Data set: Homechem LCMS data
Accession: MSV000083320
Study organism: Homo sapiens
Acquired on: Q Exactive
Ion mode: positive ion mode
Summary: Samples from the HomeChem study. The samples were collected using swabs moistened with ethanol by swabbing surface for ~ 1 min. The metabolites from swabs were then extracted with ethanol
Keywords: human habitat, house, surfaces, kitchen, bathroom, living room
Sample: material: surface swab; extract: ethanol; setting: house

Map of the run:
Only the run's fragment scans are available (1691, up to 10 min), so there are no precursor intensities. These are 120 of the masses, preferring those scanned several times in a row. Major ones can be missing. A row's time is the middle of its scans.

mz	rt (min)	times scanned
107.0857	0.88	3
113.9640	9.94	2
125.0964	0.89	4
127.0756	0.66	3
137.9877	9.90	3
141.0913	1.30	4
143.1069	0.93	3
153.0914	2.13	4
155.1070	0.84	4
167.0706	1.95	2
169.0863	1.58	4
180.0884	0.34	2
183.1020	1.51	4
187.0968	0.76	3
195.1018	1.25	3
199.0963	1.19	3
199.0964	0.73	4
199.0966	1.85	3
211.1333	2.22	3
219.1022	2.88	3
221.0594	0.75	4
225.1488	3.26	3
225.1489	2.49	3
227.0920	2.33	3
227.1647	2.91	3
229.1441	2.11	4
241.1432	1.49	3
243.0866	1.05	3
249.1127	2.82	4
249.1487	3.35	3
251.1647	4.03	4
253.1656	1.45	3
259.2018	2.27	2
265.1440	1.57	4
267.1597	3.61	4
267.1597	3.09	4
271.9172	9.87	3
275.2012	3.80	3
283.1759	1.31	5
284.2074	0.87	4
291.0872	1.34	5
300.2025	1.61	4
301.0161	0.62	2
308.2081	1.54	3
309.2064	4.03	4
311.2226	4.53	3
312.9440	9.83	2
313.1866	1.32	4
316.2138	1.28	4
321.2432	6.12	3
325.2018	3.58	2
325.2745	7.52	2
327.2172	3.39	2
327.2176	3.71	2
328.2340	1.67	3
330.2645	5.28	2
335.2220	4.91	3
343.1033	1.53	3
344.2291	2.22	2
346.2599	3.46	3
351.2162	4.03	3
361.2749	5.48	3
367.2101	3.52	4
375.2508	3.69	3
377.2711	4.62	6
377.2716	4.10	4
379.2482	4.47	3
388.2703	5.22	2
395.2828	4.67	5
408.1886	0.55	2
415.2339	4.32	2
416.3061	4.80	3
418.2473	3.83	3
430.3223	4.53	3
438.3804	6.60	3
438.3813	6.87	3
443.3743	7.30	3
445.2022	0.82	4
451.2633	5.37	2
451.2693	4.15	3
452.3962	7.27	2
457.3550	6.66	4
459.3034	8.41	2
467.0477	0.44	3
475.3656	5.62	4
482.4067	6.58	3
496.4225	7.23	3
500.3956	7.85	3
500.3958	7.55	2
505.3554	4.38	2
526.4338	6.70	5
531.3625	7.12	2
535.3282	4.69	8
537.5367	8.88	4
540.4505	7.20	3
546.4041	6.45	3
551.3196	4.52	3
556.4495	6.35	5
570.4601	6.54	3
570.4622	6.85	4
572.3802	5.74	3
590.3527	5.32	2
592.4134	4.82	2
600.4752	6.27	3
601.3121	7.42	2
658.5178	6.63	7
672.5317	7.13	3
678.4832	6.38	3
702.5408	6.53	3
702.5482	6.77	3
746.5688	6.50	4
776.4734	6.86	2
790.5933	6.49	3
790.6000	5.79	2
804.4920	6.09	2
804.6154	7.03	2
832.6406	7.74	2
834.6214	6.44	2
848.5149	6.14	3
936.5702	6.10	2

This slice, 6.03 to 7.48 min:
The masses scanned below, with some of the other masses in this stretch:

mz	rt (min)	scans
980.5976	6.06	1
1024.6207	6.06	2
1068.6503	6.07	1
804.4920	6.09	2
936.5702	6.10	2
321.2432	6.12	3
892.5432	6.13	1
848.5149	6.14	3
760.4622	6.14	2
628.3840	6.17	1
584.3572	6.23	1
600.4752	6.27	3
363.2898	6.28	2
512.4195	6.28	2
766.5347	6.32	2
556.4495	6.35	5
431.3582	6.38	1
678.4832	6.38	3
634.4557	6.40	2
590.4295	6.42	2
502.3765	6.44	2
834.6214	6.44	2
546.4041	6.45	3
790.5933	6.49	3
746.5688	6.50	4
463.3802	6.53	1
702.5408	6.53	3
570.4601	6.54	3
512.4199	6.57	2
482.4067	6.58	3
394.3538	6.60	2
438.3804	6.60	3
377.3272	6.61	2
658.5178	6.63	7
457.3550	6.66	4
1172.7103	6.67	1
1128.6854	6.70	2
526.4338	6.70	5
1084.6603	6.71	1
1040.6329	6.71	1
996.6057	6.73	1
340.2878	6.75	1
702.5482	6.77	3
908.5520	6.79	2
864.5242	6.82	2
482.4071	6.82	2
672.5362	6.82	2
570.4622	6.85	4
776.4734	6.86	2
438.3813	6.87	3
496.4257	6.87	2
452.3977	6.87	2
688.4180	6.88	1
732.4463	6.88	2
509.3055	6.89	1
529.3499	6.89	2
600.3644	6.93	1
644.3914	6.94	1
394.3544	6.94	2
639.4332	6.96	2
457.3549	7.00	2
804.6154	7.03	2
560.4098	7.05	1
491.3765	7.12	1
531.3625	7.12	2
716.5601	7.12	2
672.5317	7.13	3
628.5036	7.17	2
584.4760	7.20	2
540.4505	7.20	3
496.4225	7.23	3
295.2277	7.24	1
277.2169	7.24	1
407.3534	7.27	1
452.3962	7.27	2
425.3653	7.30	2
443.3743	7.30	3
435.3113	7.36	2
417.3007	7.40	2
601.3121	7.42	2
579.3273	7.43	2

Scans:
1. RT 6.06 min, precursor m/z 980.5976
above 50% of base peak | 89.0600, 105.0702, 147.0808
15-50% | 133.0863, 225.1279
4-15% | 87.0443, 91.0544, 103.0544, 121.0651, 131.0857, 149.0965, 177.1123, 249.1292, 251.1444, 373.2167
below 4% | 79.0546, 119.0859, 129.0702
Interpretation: Low-mass fragments fit 149.0965 C10H13O+, 133.0863 C6H13O3+, 131.0857 C10H11+, 121.0651 C8H9O+, 105.0702 C8H9+, 103.0544 C8H7+, 91.0544 C7H7+, 89.0600 C4H9O2+, 87.0443 C4H7O2+. No formula scored well. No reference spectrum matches.

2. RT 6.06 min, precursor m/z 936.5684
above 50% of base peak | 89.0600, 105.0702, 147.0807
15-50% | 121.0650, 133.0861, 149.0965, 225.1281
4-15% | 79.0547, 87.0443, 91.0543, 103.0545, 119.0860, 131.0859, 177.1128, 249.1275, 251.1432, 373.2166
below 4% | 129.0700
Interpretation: Ion formula probably C50H82NO15+.
Annotated peaks: 79.0547 C6H7+; 87.0443 C4H7O2+; 89.0600 C4H9O2+; 91.0543 C7H7+; 103.0545 C8H7+; 105.0702 C8H9+; 119.0860 C9H11+; 121.0650 C8H9O+; 131.0859 C10H11+; 133.0861 C6H13O3+; 147.0807 C10H11O+; 149.0965 C10H13O+; 177.1128 C8H17O4+; 225.1281 C16H17O+; 249.1275 C18H17O+; 251.1432 C18H19O+; 373.2166 C26H29O2+

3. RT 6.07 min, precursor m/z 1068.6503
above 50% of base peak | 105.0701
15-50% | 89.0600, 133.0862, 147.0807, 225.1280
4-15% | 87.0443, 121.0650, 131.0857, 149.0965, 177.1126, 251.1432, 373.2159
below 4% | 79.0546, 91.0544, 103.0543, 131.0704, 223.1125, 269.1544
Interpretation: Low-mass fragments fit 133.0862 C6H13O3+, 131.0857 C10H11+, 121.0650 C8H9O+, 105.0701 C8H9+, 89.0600 C4H9O2+, 87.0443 C4H7O2+. No formula scored well. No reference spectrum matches.

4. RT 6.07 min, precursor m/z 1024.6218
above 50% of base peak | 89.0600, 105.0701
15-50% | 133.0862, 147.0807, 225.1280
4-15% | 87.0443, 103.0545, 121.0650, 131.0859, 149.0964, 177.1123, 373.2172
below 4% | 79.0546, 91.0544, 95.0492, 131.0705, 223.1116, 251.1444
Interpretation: Low-mass fragments fit 149.0964 C10H13O+, 133.0862 C6H13O3+, 131.0859 C10H11+, 121.0650 C8H9O+, 105.0701 C8H9+, 89.0600 C4H9O2+, 87.0443 C4H7O2+. No formula scored well. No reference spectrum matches.

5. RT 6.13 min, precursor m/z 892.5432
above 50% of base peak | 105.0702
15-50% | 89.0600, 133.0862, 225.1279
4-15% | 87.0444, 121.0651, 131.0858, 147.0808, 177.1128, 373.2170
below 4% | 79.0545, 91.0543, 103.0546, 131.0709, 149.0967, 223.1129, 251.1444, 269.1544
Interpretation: Ion C48H78NO14+, likely [M+NH4]+ of C48H74O14; structure open.
Annotated peaks: 87.0444 C4H7O2+; 105.0702 C8H9+; 121.0651 C8H9O+; 131.0858 C10H11+; 147.0808 C10H11O+; 225.1279 C16H17O+; 373.2170 C26H29O2+

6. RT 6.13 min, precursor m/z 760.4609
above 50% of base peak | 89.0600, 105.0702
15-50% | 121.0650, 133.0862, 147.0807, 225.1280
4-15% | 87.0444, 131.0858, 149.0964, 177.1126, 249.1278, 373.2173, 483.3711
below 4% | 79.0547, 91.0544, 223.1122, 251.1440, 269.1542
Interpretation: Low-mass fragments fit 149.0964 C10H13O+, 133.0862 C6H13O3+, 131.0858 C10H11+, 121.0650 C8H9O+, 105.0702 C8H9+, 89.0600 C4H9O2+, 87.0444 C4H7O2+. No formula scored well. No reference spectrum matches.

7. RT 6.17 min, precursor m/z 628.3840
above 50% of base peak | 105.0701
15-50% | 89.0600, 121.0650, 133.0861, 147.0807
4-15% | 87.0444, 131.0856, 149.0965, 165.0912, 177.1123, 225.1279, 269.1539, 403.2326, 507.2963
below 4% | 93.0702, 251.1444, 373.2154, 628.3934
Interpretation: Ion formula probably C36H54NO8+.
Annotated peaks: 87.0444 C4H7O2+; 105.0701 C8H9+; 121.0650 C8H9O+; 131.0856 C10H11+; 147.0807 C10H11O+; 149.0965 C10H13O+; 165.0912 C10H13O2+; 225.1279 C16H17O+; 269.1539 C18H21O2+; 403.2326 C20H35O8+; 507.2963 C28H43O8+

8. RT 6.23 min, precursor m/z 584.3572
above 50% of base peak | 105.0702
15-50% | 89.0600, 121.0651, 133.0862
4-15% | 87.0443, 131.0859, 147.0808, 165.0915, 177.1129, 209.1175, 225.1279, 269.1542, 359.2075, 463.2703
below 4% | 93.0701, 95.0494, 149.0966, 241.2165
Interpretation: Ion formula probably C29H55KNO8+. This ion alone may not settle the call.
Annotated peaks: 87.0443 C4H7O2+; 105.0702 C8H9+; 121.0651 C8H9O+; 131.0859 C10H11+; 147.0808 C10H11O+; 165.0915 C10H13O2+; 209.1175 C12H17O3+; 225.1279 C16H17O+; 269.1542 C18H21O2+; 359.2075 C18H31O7+; 463.2703 C24H42KNO5+•

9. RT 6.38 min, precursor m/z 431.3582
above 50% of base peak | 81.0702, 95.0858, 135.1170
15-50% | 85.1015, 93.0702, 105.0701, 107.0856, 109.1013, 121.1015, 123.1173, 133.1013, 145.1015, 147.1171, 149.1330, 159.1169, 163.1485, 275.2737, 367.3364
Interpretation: Low-mass fragments fit 163.1485 C12H19+, 159.1169 C12H15+, 149.1330 C11H17+, 147.1171 C11H15+, 145.1015 C11H13+, 135.1170 C10H15+, 133.1013 C10H13+, 123.1173 C9H15+, 121.1015 C9H13+, 109.1013 C8H13+, 107.0856 C8H11+, 105.0701 C8H9+, 95.0858 C7H11+, 93.0702 C7H9+, 85.1015 C6H13+, 81.0702 C6H9+. No formula scored well. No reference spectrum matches.

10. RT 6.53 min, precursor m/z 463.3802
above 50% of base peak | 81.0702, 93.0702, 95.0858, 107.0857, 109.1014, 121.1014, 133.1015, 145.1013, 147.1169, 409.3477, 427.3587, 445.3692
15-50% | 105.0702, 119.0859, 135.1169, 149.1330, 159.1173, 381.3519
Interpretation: Ion C29H51O4+, likely [M+H]+ of C29H50O4; structure open.
Structure candidates for C29H50O4 [M+H]+, most likely first: CCC(CCC(C)C1CCC2C3COC(=O)C4CC(O)C(O)CC4(C)C3CCC12C)C(C)C: 0.29; something else: 0.71
Annotated peaks: 81.0702 C6H9+; 93.0702 C7H9+; 95.0858 C7H11+; 105.0702 C8H9+; 107.0857 C8H11+; 109.1014 C8H13+; 119.0859 C9H11+; 121.1014 C9H13+; 133.1015 C10H13+; 135.1169 C10H15+; 145.1013 C11H13+; 147.1169 C11H15+; 149.1330 C11H17+; 159.1173 C12H15+; 381.3519 C28H45+; 409.3477 C29H45O+ loss of 3 H2O; 427.3587 C29H47O2+ loss of 2 H2O; 445.3692 C29H49O3+ loss of H2O

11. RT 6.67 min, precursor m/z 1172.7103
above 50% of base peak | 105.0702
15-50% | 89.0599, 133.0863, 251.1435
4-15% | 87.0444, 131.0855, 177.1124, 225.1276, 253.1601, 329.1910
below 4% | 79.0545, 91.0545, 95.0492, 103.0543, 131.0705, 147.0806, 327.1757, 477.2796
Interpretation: Low-mass fragments fit 133.0863 C6H13O3+, 131.0855 C10H11+, 105.0702 C8H9+, 89.0599 C4H9O2+, 87.0444 C4H7O2+. No formula scored well. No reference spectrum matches.

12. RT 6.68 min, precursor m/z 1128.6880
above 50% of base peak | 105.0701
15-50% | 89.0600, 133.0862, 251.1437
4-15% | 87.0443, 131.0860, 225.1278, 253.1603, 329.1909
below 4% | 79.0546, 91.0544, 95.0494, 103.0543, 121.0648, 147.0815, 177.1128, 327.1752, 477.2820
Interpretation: Low-mass fragments fit 133.0862 C6H13O3+, 131.0860 C10H11+, 105.0701 C8H9+, 89.0600 C4H9O2+, 87.0443 C4H7O2+. No formula scored well. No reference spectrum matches.

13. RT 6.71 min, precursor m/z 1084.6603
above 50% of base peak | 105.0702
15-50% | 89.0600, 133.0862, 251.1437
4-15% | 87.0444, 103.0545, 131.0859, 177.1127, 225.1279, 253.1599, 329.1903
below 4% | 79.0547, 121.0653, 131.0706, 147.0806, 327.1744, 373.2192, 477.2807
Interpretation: Low-mass fragments fit 133.0862 C6H13O3+, 131.0859 C10H11+, 105.0702 C8H9+, 89.0600 C4H9O2+, 87.0444 C4H7O2+. No formula scored well. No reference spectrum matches.

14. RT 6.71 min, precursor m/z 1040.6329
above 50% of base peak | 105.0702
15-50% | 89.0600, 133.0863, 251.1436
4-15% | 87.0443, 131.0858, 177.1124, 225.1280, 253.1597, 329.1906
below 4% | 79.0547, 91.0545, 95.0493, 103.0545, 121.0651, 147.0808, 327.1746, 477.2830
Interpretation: Low-mass fragments fit 133.0863 C6H13O3+, 131.0858 C10H11+, 105.0702 C8H9+, 89.0600 C4H9O2+, 87.0443 C4H7O2+. No formula scored well. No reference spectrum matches.

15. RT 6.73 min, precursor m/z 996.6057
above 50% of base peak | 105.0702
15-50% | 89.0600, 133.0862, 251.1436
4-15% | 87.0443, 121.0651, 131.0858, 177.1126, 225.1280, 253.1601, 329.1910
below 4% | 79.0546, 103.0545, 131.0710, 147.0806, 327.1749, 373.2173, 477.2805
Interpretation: Low-mass fragments fit 133.0862 C6H13O3+, 131.0858 C10H11+, 105.0702 C8H9+, 89.0600 C4H9O2+, 87.0443 C4H7O2+. No formula scored well. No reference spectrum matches.

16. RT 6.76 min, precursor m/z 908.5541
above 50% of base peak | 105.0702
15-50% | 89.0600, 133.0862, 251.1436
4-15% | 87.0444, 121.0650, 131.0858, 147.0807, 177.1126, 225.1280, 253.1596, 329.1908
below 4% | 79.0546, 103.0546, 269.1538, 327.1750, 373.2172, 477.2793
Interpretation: Low-mass fragments fit 133.0862 C6H13O3+, 131.0858 C10H11+, 105.0702 C8H9+, 89.0600 C4H9O2+, 87.0444 C4H7O2+. No formula scored well. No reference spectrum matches.

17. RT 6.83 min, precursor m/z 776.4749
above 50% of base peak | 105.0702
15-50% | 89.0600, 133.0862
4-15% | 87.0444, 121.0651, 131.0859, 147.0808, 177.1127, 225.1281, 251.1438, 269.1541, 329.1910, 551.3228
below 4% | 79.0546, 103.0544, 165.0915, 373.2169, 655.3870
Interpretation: Low-mass fragments fit 133.0862 C6H13O3+, 131.0859 C10H11+, 121.0651 C8H9O+, 105.0702 C8H9+, 89.0600 C4H9O2+, 87.0444 C4H7O2+. No formula scored well. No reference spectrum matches.

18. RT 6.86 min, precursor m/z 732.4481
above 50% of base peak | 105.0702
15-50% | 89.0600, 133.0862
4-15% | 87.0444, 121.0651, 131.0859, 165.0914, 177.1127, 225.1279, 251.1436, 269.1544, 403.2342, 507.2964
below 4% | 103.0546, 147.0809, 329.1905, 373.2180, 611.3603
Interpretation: Low-mass fragments fit 133.0862 C6H13O3+, 121.0651 C8H9O+, 105.0702 C8H9+, 89.0600 C4H9O2+, 87.0444 C4H7O2+. No formula scored well. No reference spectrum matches.

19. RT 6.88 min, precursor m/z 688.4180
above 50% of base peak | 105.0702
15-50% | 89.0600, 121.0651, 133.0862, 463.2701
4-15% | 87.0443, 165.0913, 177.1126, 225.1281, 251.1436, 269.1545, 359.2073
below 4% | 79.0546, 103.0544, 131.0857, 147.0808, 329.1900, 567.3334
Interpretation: Low-mass fragments fit 133.0862 C6H13O3+, 121.0651 C8H9O+, 105.0702 C8H9+, 89.0600 C4H9O2+, 87.0443 C4H7O2+. Formula candidates: C37H58N3O9+, score 0.22. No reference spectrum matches.

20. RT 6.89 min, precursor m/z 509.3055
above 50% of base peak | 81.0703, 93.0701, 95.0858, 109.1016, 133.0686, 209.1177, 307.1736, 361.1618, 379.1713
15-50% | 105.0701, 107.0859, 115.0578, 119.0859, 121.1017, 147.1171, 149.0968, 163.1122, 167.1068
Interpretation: Low-mass fragments fit 163.1122 C11H15O+, 149.0968 C10H13O+, 147.1171 C11H15+, 121.1017 C9H13+, 119.0859 C9H11+, 109.1016 C8H13+, 107.0859 C8H11+, 105.0701 C8H9+, 95.0858 C7H11+, 93.0701 C7H9+, 81.0703 C6H9+. No formula scored well. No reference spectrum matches.

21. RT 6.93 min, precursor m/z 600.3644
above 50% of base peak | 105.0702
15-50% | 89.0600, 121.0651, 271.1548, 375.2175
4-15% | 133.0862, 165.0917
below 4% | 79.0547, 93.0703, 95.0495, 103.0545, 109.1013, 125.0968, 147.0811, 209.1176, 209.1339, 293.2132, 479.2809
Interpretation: Low-mass fragments fit 165.0917 C10H13O2+, 133.0862 C6H13O3+, 121.0651 C8H9O+, 105.0702 C8H9+, 89.0600 C4H9O2+. Formula candidates: C29H56NNaO8P+, score 0.10. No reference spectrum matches.

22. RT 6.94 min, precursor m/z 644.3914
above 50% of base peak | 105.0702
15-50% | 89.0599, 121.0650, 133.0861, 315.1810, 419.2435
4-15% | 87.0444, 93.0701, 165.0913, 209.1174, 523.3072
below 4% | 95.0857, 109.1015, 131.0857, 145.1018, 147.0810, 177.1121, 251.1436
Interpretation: Composition C33H55N3NaO8+; not identified further. This ion alone may not settle the call.
Annotated peaks: 87.0444 C4H7O2+; 93.0701 C7H9+; 105.0702 C8H9+; 121.0650 C8H9O+; 165.0913 C10H13O2+; 209.1174 C12H17O3+; 315.1810 C16H27O6+; 419.2435 C24H35O6+; 523.3072 C32H43O6+

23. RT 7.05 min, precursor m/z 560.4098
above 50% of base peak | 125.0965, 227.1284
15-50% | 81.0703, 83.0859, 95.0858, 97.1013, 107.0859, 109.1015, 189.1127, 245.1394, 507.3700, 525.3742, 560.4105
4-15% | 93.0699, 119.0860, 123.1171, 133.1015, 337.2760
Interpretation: Losses from the precursor: H2O + NH3 to 525.3742. Low-mass fragments fit 133.1015 C10H13+, 123.1171 C9H15+, 119.0860 C9H11+, 109.1015 C8H13+, 107.0859 C8H11+, 97.1013 C7H13+, 95.0858 C7H11+, 93.0699 C7H9+, 83.0859 C6H11+, 81.0703 C6H9+. Formula candidates: C30H59NO6P+, score 0.49. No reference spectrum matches.

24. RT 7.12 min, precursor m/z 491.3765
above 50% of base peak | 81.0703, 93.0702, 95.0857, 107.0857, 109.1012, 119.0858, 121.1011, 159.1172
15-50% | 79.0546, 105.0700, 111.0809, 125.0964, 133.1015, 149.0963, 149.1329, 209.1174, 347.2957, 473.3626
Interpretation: Level 4: C30H51O5+.
Annotated peaks: 79.0546 C6H7+; 81.0703 C6H9+; 93.0702 C7H9+; 95.0857 C7H11+; 105.0700 C8H9+; 107.0857 C8H11+; 109.1012 C8H13+; 111.0809 C7H11O+; 119.0858 C9H11+; 121.1011 C9H13+; 133.1015 C10H13+; 149.0963 C10H13O+; 149.1329 C11H17+; 159.1172 C12H15+; 209.1174 C12H17O3+; 347.2957 C23H39O2+; 473.3626 C30H49O4+ loss of H2O

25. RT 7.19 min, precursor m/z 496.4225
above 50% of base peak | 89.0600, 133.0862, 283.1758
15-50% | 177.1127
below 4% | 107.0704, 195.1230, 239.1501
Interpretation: Ion C26H58NO7+, likely [M+NH4]+ of C26H54O7; structure open. Likely class: Organooxygen compounds.
Annotated peaks: 283.1758 C12H27O7+

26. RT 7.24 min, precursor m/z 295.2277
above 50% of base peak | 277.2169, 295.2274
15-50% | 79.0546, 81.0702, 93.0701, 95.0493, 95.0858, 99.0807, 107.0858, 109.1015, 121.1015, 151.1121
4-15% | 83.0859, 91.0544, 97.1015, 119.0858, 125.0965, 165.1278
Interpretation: Composition C18H31O3+; not identified further.
Annotated peaks: 79.0546 C6H7+; 81.0702 C6H9+; 83.0859 C6H11+; 91.0544 C7H7+; 93.0701 C7H9+; 95.0493 C6H7O+; 95.0858 C7H11+; 97.1015 C7H13+; 99.0807 C6H11O+; 107.0858 C8H11+; 109.1015 C8H13+; 119.0858 C9H11+; 121.1015 C9H13+; 151.1121 C10H15O+; 165.1278 C11H17O+; 277.2169 C18H29O2+ loss of H2O; 295.2274 precursor

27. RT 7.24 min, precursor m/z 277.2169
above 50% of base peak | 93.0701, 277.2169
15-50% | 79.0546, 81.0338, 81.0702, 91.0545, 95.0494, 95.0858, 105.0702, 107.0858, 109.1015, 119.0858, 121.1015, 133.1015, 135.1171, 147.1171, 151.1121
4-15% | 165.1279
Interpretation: Composition C18H29O2+; not identified further.
Annotated peaks: 79.0546 C6H7+; 81.0338 C5H5O+; 81.0702 C6H9+; 91.0545 C7H7+; 93.0701 C7H9+; 95.0494 C6H7O+; 95.0858 C7H11+; 105.0702 C8H9+; 107.0858 C8H11+; 109.1015 C8H13+; 119.0858 C9H11+; 121.1015 C9H13+; 133.1015 C10H13+; 135.1171 C10H15+; 147.1171 C11H15+; 151.1121 C10H15O+; 165.1279 C11H17O+; 277.2169 precursor

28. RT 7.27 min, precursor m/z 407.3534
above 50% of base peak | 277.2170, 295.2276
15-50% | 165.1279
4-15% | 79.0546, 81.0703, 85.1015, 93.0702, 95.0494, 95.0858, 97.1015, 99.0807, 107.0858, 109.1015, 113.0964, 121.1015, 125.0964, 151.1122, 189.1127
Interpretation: Ion formula probably C26H47O3+.
Annotated peaks: 79.0546 C6H7+; 81.0703 C6H9+; 85.1015 C6H13+; 93.0702 C7H9+; 95.0494 C6H7O+; 95.0858 C7H11+; 97.1015 C7H13+; 99.0807 C6H11O+; 107.0858 C8H11+; 109.1015 C8H13+; 113.0964 C7H13O+; 121.1015 C9H13+; 151.1122 C10H15O+; 165.1279 C11H17O+; 277.2170 C18H29O2+; 295.2276 C18H31O3+

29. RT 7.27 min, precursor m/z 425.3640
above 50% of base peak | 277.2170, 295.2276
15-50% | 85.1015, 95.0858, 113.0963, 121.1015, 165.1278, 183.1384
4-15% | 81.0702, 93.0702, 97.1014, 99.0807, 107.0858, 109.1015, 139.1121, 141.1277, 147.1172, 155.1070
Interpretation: Ion C26H49O4+; neutral C26H48O4, RDBE 3; structure open.
Annotated peaks: 81.0702 C6H9+; 85.1015 C6H13+; 93.0702 C7H9+; 95.0858 C7H11+; 97.1014 C7H13+; 99.0807 C6H11O+; 107.0858 C8H11+; 109.1015 C8H13+; 113.0963 C7H13O+; 121.1015 C9H13+; 139.1121 C9H15O+; 141.1277 C9H17O+; 147.1172 C11H15+; 155.1070 C9H15O2+; 165.1278 C11H17O+; 183.1384 C11H19O2+; 295.2276 C18H31O3+

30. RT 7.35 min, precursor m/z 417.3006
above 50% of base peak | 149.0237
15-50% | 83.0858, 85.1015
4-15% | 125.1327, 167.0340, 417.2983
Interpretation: Ion formula probably C26H41O4+.
Annotated peaks: 83.0858 C6H11+; 85.1015 C6H13+; 125.1327 C9H17+; 149.0237 C8H5O3+; 167.0340 C8H7O4+; 417.2983 precursor

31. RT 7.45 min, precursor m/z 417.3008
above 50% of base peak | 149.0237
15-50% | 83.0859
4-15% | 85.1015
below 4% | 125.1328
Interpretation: Ion C26H41O4+, likely [M+H]+ of C26H40O4; structure open.
Structure candidates for C26H40O4 [M+H]+, most likely first: CCCCCC=CCCOC(=O)c1ccccc1C(=O)OCCCCCCCCC (in silico): 0.13; something else: 0.87
Annotated peaks: 83.0859 C6H11+; 85.1015 C6H13+; 149.0237 C8H5O3+

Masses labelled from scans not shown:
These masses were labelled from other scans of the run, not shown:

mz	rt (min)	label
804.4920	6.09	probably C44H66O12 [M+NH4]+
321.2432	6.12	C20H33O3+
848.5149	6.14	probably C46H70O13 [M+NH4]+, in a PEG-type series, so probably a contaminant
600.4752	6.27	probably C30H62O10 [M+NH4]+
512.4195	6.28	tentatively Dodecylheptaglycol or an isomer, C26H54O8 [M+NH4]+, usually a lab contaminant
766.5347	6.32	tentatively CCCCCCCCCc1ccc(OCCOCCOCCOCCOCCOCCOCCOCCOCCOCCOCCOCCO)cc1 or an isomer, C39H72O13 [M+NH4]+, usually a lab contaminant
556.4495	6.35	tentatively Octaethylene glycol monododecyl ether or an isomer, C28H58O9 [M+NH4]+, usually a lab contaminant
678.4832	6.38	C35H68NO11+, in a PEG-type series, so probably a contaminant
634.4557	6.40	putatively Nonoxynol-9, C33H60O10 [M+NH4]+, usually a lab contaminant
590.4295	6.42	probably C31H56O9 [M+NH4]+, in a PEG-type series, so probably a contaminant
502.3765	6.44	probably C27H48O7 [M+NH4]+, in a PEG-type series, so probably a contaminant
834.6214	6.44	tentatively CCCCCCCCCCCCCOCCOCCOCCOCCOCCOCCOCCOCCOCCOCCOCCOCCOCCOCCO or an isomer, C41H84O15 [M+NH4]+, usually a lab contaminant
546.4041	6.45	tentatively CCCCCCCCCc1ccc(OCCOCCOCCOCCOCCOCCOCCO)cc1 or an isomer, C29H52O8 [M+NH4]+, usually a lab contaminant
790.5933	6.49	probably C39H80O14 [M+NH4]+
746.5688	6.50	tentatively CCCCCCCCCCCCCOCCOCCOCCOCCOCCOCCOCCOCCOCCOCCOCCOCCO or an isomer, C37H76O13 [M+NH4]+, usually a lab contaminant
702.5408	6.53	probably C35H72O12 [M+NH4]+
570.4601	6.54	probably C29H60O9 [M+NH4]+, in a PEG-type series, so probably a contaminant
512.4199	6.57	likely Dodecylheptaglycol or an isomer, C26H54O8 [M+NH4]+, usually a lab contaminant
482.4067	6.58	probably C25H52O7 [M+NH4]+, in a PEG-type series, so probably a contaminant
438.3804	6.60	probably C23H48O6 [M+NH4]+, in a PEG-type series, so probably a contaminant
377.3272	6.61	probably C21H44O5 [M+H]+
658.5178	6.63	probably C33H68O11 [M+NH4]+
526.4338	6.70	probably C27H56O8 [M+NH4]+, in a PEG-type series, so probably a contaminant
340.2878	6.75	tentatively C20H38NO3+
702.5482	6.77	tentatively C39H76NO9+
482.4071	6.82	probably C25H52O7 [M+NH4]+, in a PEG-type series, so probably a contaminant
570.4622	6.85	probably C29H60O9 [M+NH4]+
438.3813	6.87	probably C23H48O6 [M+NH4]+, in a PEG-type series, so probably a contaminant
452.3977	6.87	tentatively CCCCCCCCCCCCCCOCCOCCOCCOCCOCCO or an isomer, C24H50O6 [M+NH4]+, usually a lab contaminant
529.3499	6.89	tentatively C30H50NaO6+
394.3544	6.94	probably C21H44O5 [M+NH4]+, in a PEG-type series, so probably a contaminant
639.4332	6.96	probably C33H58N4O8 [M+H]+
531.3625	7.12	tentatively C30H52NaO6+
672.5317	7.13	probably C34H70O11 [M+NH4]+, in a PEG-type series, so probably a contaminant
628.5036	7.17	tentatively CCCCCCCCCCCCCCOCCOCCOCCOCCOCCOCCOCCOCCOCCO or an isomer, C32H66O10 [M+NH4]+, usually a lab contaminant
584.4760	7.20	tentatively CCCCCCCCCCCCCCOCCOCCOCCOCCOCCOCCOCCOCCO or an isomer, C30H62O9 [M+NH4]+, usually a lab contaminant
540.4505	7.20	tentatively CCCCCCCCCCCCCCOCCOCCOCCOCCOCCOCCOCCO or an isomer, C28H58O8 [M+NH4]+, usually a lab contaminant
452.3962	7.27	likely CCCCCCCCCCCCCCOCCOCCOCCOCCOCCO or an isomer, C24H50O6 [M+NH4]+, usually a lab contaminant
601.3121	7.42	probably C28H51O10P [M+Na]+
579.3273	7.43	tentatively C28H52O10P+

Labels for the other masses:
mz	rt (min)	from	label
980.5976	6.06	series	probably a PEG-type polymer or detergent, one of a series with steps of C2H4O
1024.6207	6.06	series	probably a PEG-type polymer or detergent, one of a series with steps of C2H4O
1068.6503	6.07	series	probably a PEG-type polymer or detergent, one of a series with steps of C2H4O
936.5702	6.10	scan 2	tentatively C50H82NO15+, in a PEG-type series, so probably a contaminant
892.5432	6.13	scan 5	probably C48H74O14 [M+NH4]+, in a PEG-type series, so probably a contaminant
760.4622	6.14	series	probably a PEG-type polymer or detergent, one of a series with steps of C2H4O
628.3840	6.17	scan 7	tentatively C36H54NO8+, in a PEG-type series, so probably a contaminant
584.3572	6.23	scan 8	tentatively C29H55KNO8+, in a PEG-type series, so probably a contaminant
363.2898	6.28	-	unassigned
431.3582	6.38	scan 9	unassigned
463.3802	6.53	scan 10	probably C29H50O4 [M+H]+
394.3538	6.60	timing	probably [M+NH4]+ of the molecule that gives 377.3272 (C21H44O5)
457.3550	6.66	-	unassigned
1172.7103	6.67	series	probably a PEG-type polymer or detergent, one of a series with steps of C2H4O
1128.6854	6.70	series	probably a PEG-type polymer or detergent, one of a series with steps of C2H4O
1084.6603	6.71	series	probably a PEG-type polymer or detergent, one of a series with steps of C2H4O
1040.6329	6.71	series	probably a PEG-type polymer or detergent, one of a series with steps of C2H4O
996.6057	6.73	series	probably a PEG-type polymer or detergent, one of a series with steps of C2H4O
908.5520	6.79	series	probably a PEG-type polymer or detergent, one of a series with steps of C2H4O
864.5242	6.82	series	probably a PEG-type polymer or detergent, one of a series with steps of C2H4O
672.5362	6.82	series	probably a PEG-type polymer or detergent, one of a series with steps of C2H4O
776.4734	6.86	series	probably a PEG-type polymer or detergent, one of a series with steps of C2H4O
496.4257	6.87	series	probably a PEG-type polymer or detergent, one of a series with steps of C2H4O
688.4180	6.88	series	probably a PEG-type polymer or detergent, one of a series with steps of C2H4O
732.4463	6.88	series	probably a PEG-type polymer or detergent, one of a series with steps of C2H4O
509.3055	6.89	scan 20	unassigned
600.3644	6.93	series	probably a PEG-type polymer or detergent, one of a series with steps of C2H4O
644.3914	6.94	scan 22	probably C33H55N3NaO8+
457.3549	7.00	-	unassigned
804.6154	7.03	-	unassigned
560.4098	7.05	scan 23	unassigned
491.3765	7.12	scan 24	C30H51O5+
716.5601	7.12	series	probably a PEG-type polymer or detergent, one of a series with steps of C2H4O
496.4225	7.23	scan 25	probably C26H54O7 [M+NH4]+, in a PEG-type series, so probably a contaminant
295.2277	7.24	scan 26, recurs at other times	C18H31O3+ (perhaps background, or a peak's tail)
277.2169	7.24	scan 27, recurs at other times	C18H29O2+ (perhaps background, or a peak's tail)
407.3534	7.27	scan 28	tentatively C26H47O3+
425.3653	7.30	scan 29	C26H49O4+
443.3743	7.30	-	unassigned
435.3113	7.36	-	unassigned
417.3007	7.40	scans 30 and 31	probably C26H40O4 [M+H]+

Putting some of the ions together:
- At 6.61 min, 2 masses probably come from one molecule, C21H44O5: 377.3272 [M+H]+ and 394.3538 [M+NH4]+.